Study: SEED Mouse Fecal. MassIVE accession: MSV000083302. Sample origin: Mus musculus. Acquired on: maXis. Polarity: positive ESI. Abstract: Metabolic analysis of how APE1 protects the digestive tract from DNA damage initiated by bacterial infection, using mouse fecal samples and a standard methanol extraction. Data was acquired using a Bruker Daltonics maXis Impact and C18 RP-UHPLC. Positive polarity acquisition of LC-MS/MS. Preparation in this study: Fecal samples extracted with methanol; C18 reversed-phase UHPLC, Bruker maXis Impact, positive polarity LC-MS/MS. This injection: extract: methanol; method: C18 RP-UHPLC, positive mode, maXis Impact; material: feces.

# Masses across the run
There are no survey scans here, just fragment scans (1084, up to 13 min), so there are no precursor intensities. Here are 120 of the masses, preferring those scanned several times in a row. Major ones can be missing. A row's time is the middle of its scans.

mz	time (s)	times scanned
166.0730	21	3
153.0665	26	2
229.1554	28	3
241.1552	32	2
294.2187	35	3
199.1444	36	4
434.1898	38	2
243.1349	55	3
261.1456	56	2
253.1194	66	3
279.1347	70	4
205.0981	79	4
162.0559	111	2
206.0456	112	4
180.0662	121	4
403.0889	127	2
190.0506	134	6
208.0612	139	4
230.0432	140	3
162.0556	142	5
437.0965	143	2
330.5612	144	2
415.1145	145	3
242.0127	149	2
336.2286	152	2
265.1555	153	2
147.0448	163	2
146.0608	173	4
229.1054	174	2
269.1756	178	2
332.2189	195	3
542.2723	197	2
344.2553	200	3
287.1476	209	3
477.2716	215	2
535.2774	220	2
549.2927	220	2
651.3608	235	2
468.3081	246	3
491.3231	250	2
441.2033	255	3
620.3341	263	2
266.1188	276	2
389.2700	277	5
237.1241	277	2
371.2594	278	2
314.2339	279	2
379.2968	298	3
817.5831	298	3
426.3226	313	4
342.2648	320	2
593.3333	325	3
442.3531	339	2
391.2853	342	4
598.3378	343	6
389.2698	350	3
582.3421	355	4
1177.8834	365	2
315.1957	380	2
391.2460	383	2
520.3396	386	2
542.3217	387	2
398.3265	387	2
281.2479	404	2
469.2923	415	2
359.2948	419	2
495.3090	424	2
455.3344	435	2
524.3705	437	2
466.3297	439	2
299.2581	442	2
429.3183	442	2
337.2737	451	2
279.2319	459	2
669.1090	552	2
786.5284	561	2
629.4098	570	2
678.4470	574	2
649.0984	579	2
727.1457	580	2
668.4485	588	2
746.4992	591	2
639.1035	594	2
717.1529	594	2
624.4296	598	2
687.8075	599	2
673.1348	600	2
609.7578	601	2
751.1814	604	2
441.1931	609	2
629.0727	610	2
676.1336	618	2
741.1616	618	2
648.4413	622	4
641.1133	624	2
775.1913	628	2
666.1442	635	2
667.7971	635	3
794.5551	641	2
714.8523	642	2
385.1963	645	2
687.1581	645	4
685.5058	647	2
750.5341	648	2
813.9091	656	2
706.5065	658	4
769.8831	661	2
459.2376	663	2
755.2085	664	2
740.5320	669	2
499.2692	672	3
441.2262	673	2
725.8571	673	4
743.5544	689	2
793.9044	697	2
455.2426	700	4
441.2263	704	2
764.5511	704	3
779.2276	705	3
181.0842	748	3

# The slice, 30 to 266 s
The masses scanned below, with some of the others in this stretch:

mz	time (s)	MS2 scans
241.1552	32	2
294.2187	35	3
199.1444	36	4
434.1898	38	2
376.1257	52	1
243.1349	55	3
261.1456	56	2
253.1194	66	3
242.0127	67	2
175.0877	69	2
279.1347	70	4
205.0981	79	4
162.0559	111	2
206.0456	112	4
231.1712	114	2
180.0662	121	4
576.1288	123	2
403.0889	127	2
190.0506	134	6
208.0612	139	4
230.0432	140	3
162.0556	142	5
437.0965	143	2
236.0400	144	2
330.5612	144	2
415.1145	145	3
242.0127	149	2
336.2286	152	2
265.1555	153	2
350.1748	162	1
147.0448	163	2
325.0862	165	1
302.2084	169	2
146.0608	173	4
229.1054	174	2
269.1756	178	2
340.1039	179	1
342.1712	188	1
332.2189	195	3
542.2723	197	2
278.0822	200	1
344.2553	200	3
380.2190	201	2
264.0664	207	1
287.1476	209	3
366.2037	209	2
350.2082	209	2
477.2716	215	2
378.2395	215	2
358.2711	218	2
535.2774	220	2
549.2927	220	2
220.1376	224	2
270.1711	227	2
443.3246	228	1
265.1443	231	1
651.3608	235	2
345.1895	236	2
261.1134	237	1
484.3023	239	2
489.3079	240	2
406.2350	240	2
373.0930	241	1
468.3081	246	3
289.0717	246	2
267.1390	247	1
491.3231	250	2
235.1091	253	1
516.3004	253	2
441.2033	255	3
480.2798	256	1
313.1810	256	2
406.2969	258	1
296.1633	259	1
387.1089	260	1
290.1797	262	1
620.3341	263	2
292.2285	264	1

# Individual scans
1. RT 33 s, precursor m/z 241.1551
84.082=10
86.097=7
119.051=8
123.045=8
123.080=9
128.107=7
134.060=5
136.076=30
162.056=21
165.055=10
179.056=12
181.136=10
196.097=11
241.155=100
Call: Tentative composition C12H21N2O3+.
Peaks: 84.082 = C5H10N+ | 86.097 = C5H12N+ | 119.051 = C8H7O+ | 123.045 = C7H7O2+ | 123.080 = C8H11O+ | 128.107 = C7H14NO+ | 136.076 = C8H10NO+ | 181.136 = C10H17N2O+ | 196.097 = C10H14NO3+ | 241.155 = precursor

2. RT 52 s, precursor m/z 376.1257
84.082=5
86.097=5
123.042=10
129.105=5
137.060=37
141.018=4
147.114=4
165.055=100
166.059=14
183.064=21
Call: Ion C15H22NO10+, likely [M+NH4]+ of C15H18O10; structure open. Likely class: Organooxygen compounds. This scan alone may not settle the call.
Peaks: 137.060 = C8H9O2+ | 165.055 = C9H9O3+

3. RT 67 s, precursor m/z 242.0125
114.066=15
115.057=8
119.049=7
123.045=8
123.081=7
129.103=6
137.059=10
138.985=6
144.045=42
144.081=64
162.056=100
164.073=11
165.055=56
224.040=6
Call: Losses from the precursor: SO3 to 162.056. No confident formula. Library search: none.

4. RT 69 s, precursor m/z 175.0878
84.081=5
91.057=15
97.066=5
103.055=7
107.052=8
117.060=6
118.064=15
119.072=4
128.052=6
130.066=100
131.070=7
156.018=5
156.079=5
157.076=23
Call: Tentative composition C10H11N2O+.
Peaks: 97.066 = C6H9O+ | 103.055 = C8H7+ | 130.066 = C9H8N+ | 157.076 = C10H9N2+
Chance of each structure for C10H10N2O [M+H]+: 2-amino-1-(1H-indol-3-yl)ethanone, NCC(=O)c1c[nH]c2ccccc12: 0.17 | something else: 0.83

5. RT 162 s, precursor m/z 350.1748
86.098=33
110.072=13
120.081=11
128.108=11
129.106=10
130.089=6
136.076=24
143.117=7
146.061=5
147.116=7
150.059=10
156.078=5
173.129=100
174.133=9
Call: Ion C14H28N3O5S+, likely [M+H]+ of C14H27N3O5S; structure open.
Peaks: 86.098 = C5H12N+ | 110.072 = C5H8N3+ | 120.081 = C8H10N+ | 128.108 = C7H14NO+ | 136.076 = C8H10NO+ | 146.061 = C9H8NO+ | 150.059 = C5H12NO2S+ | 156.078 = C6H10N3O2+ | 173.129 = C8H17N2O2+
Chance of each structure for C14H27N3O5S [M+H]+: Ser-Leu-Met, CSCCC(NC(=O)C(CC(C)C)NC(=O)C(N)CO)C(=O)O: 0.06 | Ser-Ile-Met, CCC(C)C(NC(=O)C(N)CO)C(=O)NC(CCSC)C(=O)O: 0.05 | something else: 0.89

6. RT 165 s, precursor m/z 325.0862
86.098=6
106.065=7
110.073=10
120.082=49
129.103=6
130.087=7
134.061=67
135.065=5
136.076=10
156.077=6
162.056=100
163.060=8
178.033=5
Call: Candidate ion formulas, none certain: C14H17N2O5S+, score 0.65. Top candidate: [M+H]+ of C14H16N2O5S. Assuming C14H17N2O5S+: fragment formulas: 178.033 C9H8NOS+, 162.056 C9H8NO2+, 136.076 C8H10NO+, 134.061 C8H8NO+, 130.087 C6H12NO2+, 129.103 C6H13N2O+, 120.082 C8H10N+, 106.065 C7H8N+, 86.098 C5H12N+. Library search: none.

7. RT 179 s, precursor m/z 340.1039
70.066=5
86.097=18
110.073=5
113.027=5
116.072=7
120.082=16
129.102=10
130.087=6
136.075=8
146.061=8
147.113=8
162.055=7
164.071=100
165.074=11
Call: Ion C15H18NO8+, likely [M+H]+ of C15H17NO8; structure open.
Peaks: 70.066 = C4H8N+ | 86.097 = C5H12N+ | 116.072 = C5H10NO2+ | 120.082 = C8H10N+ | 130.087 = C6H12NO2+ | 146.061 = C9H8NO+ | 162.055 = C9H8NO2+ | 164.071 = C9H10NO2+

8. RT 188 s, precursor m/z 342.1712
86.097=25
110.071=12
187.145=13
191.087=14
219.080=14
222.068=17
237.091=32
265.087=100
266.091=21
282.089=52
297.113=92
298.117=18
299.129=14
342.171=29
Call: The ion is C20H24NO4+.
Peaks: 86.097 = C5H12N+ | 191.087 = C15H11+ | 222.068 = C15H10O2+• | 237.091 = C16H13O2+ | 265.087 = C17H13O3+ | 282.089 = C17H14O4+• | 297.113 = C18H17O4+ | 299.129 = C18H19O4+ | 342.171 = precursor

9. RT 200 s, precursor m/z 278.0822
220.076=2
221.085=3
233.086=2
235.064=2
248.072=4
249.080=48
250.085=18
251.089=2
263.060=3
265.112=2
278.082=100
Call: Ion C17H12NO3+, likely [M+H]+ of C17H11NO3; structure open.
Peaks: 220.076 = C15H10NO+ | 248.072 = C16H10NO2+ | 249.080 = C16H11NO2+• | 278.082 = precursor
Chance of each structure for C17H11NO3 [M+H]+: 2,10-dihydroxyisoquinolino[2,1-b]isoquinolin-7-ium-13-olate, [O-]c1c2ccc(O)cc2c[n+]2ccc3ccc(O)cc3c12: 0.07 | CN1C=CC2=CC(=O)C(=O)c3c2c1c(O)c1ccccc31: 0.05 | something else: 0.88

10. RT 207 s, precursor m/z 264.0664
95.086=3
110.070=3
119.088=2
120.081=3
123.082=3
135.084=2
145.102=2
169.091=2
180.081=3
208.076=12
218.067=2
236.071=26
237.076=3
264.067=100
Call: Ion C16H10NO3+, likely [M+H]+ of C16H9NO3; structure open.
Peaks: 180.081 = C13H10N+ | 208.076 = C14H10NO+ | 236.071 = C15H10NO2+ | 264.067 = precursor

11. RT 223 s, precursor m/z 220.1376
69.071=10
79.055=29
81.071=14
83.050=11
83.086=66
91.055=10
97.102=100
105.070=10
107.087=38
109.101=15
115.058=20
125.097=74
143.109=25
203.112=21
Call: Tentative composition C10H22NO2S+. This spectrum alone may not be enough to confirm it.
Peaks: 69.071 = C5H9+ | 79.055 = C6H7+ | 81.071 = C6H9+ | 83.050 = C5H7O+ | 83.086 = C6H11+ | 91.055 = C7H7+ | 97.102 = C7H13+ | 105.070 = C8H9+ | 107.087 = C8H11+ | 109.101 = C8H13+ | 115.058 = C6H11S+ | 125.097 = C8H13O+ | 203.112 = C10H19O2S+

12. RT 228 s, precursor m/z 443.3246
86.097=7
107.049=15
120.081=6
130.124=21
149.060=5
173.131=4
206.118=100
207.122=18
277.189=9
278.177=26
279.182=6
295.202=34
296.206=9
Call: Ion C22H43N4O5+, likely [M+H]+ of C22H42N4O5; structure open. This scan alone may not settle the call.
Peaks: 86.097 = C5H12N+ | 107.049 = C7H7O+ | 120.081 = C8H10N+ | 130.124 = C7H16NO+ | 149.060 = C9H9O2+ | 206.118 = C12H16NO2+ | 277.189 = C11H25N4O4+ | 295.202 = C16H27N2O3+

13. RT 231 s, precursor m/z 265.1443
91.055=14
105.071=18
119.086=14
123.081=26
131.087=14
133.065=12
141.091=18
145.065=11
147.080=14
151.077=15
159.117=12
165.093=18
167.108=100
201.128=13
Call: The ion is C15H21O4+.
Peaks: 91.055 = C7H7+ | 105.071 = C8H9+ | 119.086 = C9H11+ | 123.081 = C8H11O+ | 131.087 = C10H11+ | 133.065 = C9H9O+ | 141.091 = C8H13O2+ | 145.065 = C10H9O+ | 147.080 = C10H11O+ | 151.077 = C9H11O2+ | 159.117 = C12H15+ | 165.093 = C10H13O2+ | 167.108 = C10H15O2+ | 201.128 = C14H17O+

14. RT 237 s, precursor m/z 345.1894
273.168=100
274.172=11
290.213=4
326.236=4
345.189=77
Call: Ion C15H30NaO7+, likely [M+Na]+ of C15H30O7; structure open.
Peaks: 273.168 = C12H26NaO5+ | 345.189 = precursor
Chance of each structure for C15H30O7 [M+Na]+: CC(O)COC(C)COC(C)COC(C)COCCC(=O)O: 0.22 | CC(O)COC(C)COC(C)COC(C)COC(C)C(=O)O (in silico): 0.12 | CCCCOCCOCCOCCOCCOCCC(=O)O: 0.07 | something else: 0.59

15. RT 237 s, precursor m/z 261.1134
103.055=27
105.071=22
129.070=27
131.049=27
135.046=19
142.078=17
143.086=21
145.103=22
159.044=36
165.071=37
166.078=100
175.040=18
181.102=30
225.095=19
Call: The ion is C15H17O4+.
Peaks: 103.055 = C8H7+ | 105.071 = C8H9+ | 129.070 = C10H9+ | 131.049 = C9H7O+ | 135.046 = C8H7O2+ | 142.078 = C11H10+• | 143.086 = C11H11+ | 145.103 = C11H13+ | 159.044 = C10H7O2+ | 165.071 = C13H9+ | 166.078 = C13H10+• | 175.040 = C10H7O3+ | 181.102 = C14H13+

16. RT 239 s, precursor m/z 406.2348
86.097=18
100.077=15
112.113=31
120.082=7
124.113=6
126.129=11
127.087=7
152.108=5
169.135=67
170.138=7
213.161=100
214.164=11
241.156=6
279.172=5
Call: Ion C21H32N3O5+, likely [M+H]+ of C21H31N3O5; structure open.
Peaks: 86.097 = C5H12N+ | 100.077 = C5H10NO+ | 112.113 = C7H14N+ | 120.082 = C8H10N+ | 124.113 = C8H14N+ | 126.129 = C8H16N+ | 127.087 = C6H11N2O+ | 152.108 = C9H14NO+ | 169.135 = C9H17N2O+ | 213.161 = C11H21N2O2+ | 241.156 = C12H21N2O3+ | 279.172 = C15H23N2O3+

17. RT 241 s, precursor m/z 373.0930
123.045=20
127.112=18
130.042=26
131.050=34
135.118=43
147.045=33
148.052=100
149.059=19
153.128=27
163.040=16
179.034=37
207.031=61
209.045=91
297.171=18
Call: Ion C19H17O8+, likely [M+H]+ of C19H16O8; structure open.
Peaks: 123.045 = C7H7O2+ | 130.042 = C9H6O+• | 131.050 = C9H7O+ | 147.045 = C9H7O2+ | 148.052 = C9H8O2+• | 163.040 = C9H7O3+ | 179.034 = C9H7O4+ | 207.031 = C10H7O5+ | 209.045 = C10H9O5+
Chance of each structure for C19H16O8 [M+H]+: COc1c2c(cc3ccc(=O)oc13)OC(c1ccc(O)c(O)c1)C(CO)O2: 0.12 | COc1cc2ccc(=O)oc2c2c1OC(c1ccc(O)c(O)c1)C(CO)O2 (in silico): 0.06 | COc1cc2ccc(=O)oc2c2c1OC(CO)C(c1ccc(O)c(O)c1)O2 (in silico): 0.04 | something else: 0.78

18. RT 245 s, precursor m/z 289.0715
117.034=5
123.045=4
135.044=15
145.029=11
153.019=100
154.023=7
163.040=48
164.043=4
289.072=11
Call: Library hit: Eriodictyol; C15H12O6; [M+H]+; O=C1CC(c2ccc(O)c(O)c2)Oc2cc(O)cc(O)c21. The isomer O=C1c2cc(O)cc(O)c2OCC1c1ccc(O)c(O)c1 fits about as well.
Peaks: 117.034 = C8H5O+ | 123.045 = C7H7O2+ | 135.044 = C8H7O2+ | 145.029 = C9H5O2+ | 153.019 = C7H5O4+ | 163.040 = C9H7O3+ | 289.072 = precursor

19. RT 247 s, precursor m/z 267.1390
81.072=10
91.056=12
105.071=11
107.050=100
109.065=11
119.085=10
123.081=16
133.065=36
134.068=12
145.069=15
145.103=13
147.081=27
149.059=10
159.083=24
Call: The ion is C18H19O2+.
Peaks: 91.056 = C7H7+ | 105.071 = C8H9+ | 107.050 = C7H7O+ | 109.065 = C7H9O+ | 119.085 = C9H11+ | 123.081 = C8H11O+ | 133.065 = C9H9O+ | 145.103 = C11H13+ | 147.081 = C10H11O+

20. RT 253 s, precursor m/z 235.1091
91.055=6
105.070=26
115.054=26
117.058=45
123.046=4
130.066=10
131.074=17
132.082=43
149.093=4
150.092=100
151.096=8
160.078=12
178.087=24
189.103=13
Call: Ion C12H15N2O3+, likely [M+H]+ of C12H14N2O3; structure open.
Peaks: 91.055 = C7H7+ | 105.070 = C8H9+ | 115.054 = C9H7+ | 117.058 = C8H7N+• | 130.066 = C9H8N+ | 131.074 = C9H9N+• | 132.082 = C9H10N+ | 150.092 = C9H12NO+ | 178.087 = C10H12NO2+ | 189.103 = C11H13N2O+
Chance of each structure for C12H14N2O3 [M+H]+: C=CCCc1ccc(C(=O)NCC(=O)O)nc1 (in silico): 0.17 | something else: 0.83

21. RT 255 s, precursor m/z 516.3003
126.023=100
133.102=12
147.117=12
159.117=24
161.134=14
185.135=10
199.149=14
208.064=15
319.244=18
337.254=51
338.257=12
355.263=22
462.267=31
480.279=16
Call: Ion C26H46NO7S+, likely [M+H]+ of C26H45NO7S; structure open.
Peaks: 126.023 = C2H8NO3S+ | 133.102 = C10H13+ | 147.117 = C11H15+ | 159.117 = C12H15+ | 161.134 = C12H17+ | 185.135 = C14H17+ | 199.149 = C15H19+ | 208.064 = C7H14NO4S+ | 319.244 = C24H31+ | 337.254 = C24H33O+ | 355.263 = C24H35O2+ | 462.267 = C26H40NO4S+ | 480.279 = C26H42NO5S+

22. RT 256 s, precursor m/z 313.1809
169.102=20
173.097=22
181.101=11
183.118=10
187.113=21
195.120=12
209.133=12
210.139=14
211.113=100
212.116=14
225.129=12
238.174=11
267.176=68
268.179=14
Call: Ion C20H25O3+, likely [M+H]+ of C20H24O3; structure open.
Peaks: 169.102 = C13H13+ | 173.097 = C12H13O+ | 181.101 = C14H13+ | 183.118 = C14H15+ | 187.113 = C13H15O+ | 209.133 = C16H17+ | 211.113 = C15H15O+ | 225.129 = C16H17O+ | 238.174 = C18H22+• | 267.176 = C19H23O+
Chance of each structure for C20H24O3 [M+H]+: CCc1c(C)ccc2c1C(=O)CC1C3(C)CCCC21COC3=O: 0.26 | C=C(C)c1ccc2c(c1)C(=O)CC1C(C)(C(=O)O)CCCC21C (in silico): 0.08 | CCc1c(C)ccc2c1C(=O)CC1C3(C)CCCC21OCC3=O: 0.04 | something else: 0.62

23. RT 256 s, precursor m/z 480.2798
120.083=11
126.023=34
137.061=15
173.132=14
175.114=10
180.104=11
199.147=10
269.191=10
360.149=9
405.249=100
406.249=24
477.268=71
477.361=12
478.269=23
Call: Tentative composition C26H42NO5S+.
Peaks: 126.023 = C2H8NO3S+ | 137.061 = C8H9O2+ | 180.104 = C10H14NO2+ | 269.191 = C19H25O+ | 405.249 = C24H37O3S+

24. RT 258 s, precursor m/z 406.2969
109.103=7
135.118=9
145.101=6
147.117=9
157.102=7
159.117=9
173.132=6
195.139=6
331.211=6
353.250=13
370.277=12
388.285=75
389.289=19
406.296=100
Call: The ion is C24H40NO4+. Likely class: Steroids and steroid derivatives.
Peaks: 135.118 = C10H15+ | 145.101 = C11H13+ | 147.117 = C11H15+ | 157.102 = C12H13+ | 159.117 = C12H15+ | 195.139 = C12H19O2+ | 353.250 = C24H33O2+ | 370.277 = C24H36NO2+ | 388.285 = C24H38NO3+ | 406.296 = precursor

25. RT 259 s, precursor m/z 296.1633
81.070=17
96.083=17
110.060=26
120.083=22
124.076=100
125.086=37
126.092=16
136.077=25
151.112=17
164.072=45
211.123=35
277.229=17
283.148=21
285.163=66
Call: Low-mass fragments fit 81.070 C6H9+. No confident formula. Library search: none.

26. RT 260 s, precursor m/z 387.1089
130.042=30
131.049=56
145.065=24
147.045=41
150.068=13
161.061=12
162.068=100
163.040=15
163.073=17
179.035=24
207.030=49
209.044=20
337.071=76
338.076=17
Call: [M+H]+ of Cleomiscosin A (C20H18O8); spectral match. COc1cc(C2Oc3c(OC)cc4ccc(=O)oc4c3OC2CO)ccc1O.
Peaks: 130.042 = C9H6O+• | 131.049 = C9H7O+ | 145.065 = C10H9O+ | 147.045 = C9H7O2+ | 150.068 = C9H10O2+• | 161.061 = C10H9O2+ | 162.068 = C10H10O2+• | 163.040 = C9H7O3+ | 179.035 = C9H7O4+ | 207.030 = C10H7O5+ | 209.044 = C10H9O5+ | 337.071 = C19H13O6+

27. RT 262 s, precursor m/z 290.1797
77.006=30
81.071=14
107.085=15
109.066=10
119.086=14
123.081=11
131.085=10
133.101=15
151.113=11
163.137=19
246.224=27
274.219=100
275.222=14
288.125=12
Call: Low-mass fragments fit 81.071 C6H9+. No confident formula. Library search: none.

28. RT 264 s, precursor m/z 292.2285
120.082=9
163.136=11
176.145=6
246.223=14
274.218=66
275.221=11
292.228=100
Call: Ion C18H30NO2+, likely [M+H]+ of C18H29NO2; structure open.
Peaks: 120.082 = C8H10N+ | 163.136 = C11H17N+• | 176.145 = C12H18N+ | 246.223 = C17H28N+ | 274.218 = C18H28NO+ | 292.228 = precursor

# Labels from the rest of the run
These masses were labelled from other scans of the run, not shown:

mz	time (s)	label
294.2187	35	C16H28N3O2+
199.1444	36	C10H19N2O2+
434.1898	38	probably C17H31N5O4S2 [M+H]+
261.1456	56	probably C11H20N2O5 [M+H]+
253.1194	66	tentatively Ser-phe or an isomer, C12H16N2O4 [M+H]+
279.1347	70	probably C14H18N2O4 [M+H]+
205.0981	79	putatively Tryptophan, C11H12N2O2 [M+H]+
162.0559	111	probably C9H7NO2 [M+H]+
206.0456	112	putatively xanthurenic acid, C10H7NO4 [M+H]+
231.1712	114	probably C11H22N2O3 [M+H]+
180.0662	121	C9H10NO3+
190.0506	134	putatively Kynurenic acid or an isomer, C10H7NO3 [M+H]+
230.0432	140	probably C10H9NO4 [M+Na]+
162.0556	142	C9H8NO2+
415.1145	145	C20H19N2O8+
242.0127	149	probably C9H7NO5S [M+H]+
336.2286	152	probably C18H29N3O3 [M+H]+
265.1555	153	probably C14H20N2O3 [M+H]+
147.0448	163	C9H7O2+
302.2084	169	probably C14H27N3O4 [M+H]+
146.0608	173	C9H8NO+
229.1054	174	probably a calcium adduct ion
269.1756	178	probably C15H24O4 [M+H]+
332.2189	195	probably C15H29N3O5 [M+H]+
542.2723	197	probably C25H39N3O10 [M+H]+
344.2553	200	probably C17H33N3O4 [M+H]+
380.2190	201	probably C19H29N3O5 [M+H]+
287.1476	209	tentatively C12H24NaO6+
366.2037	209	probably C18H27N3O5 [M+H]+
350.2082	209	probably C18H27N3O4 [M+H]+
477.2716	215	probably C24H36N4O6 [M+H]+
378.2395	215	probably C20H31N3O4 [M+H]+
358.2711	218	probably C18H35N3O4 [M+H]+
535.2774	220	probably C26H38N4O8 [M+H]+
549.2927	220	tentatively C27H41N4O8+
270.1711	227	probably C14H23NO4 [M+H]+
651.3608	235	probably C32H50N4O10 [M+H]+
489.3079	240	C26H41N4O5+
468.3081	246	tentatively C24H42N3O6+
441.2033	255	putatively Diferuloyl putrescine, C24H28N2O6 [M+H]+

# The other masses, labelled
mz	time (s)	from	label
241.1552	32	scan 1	tentatively C12H21N2O3+
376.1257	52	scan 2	probably C15H18O10 [M+NH4]+
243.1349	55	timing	probably [M+H-H2O]+ of the molecule that gives 261.1456 (C11H20N2O5)
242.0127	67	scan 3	no label
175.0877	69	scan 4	tentatively C10H11N2O+
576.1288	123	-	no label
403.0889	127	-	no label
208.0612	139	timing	probably [M+H]+ of the molecule that gives 230.0432 (C10H9NO4)
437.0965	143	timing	probably [2M+Na]+ of the molecule that gives 230.0432 (C10H9NO4)
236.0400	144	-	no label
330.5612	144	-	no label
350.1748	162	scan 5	probably C14H27N3O5S [M+H]+
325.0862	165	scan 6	no label
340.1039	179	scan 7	probably C15H17NO8 [M+H]+
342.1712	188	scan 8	C20H24NO4+
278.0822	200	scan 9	probably C17H11NO3 [M+H]+
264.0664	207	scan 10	probably C16H9NO3 [M+H]+
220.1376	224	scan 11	tentatively C10H22NO2S+
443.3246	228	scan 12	probably C22H42N4O5 [M+H]+
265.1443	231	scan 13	C15H21O4+
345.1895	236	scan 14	probably C15H30O7 [M+Na]+
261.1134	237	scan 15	C15H17O4+
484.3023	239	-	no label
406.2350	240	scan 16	probably C21H31N3O5 [M+H]+
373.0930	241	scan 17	probably C19H16O8 [M+H]+
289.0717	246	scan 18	putatively Eriodictyol or an isomer, C15H12O6 [M+H]+
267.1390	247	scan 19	C18H19O2+
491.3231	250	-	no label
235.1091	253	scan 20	probably C12H14N2O3 [M+H]+
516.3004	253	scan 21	probably C26H45NO7S [M+H]+
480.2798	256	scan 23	tentatively C26H42NO5S+
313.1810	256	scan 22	probably C20H24O3 [M+H]+
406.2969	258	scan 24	C24H40NO4+
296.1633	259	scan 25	no label
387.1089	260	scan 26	putatively Cleomiscosin A, C20H18O8 [M+H]+
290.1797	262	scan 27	no label
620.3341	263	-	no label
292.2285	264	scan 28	probably C18H29NO2 [M+H]+

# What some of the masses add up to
- At 56 s, 2 masses probably come from one molecule, C11H20N2O5: 261.1456 [M+H]+ and 243.1349 [M+H-H2O]+.
- At 140 s, 3 masses probably come from one molecule, C10H9NO4: 230.0432 [M+Na]+, 208.0612 [M+H]+ and 437.0965 [2M+Na]+.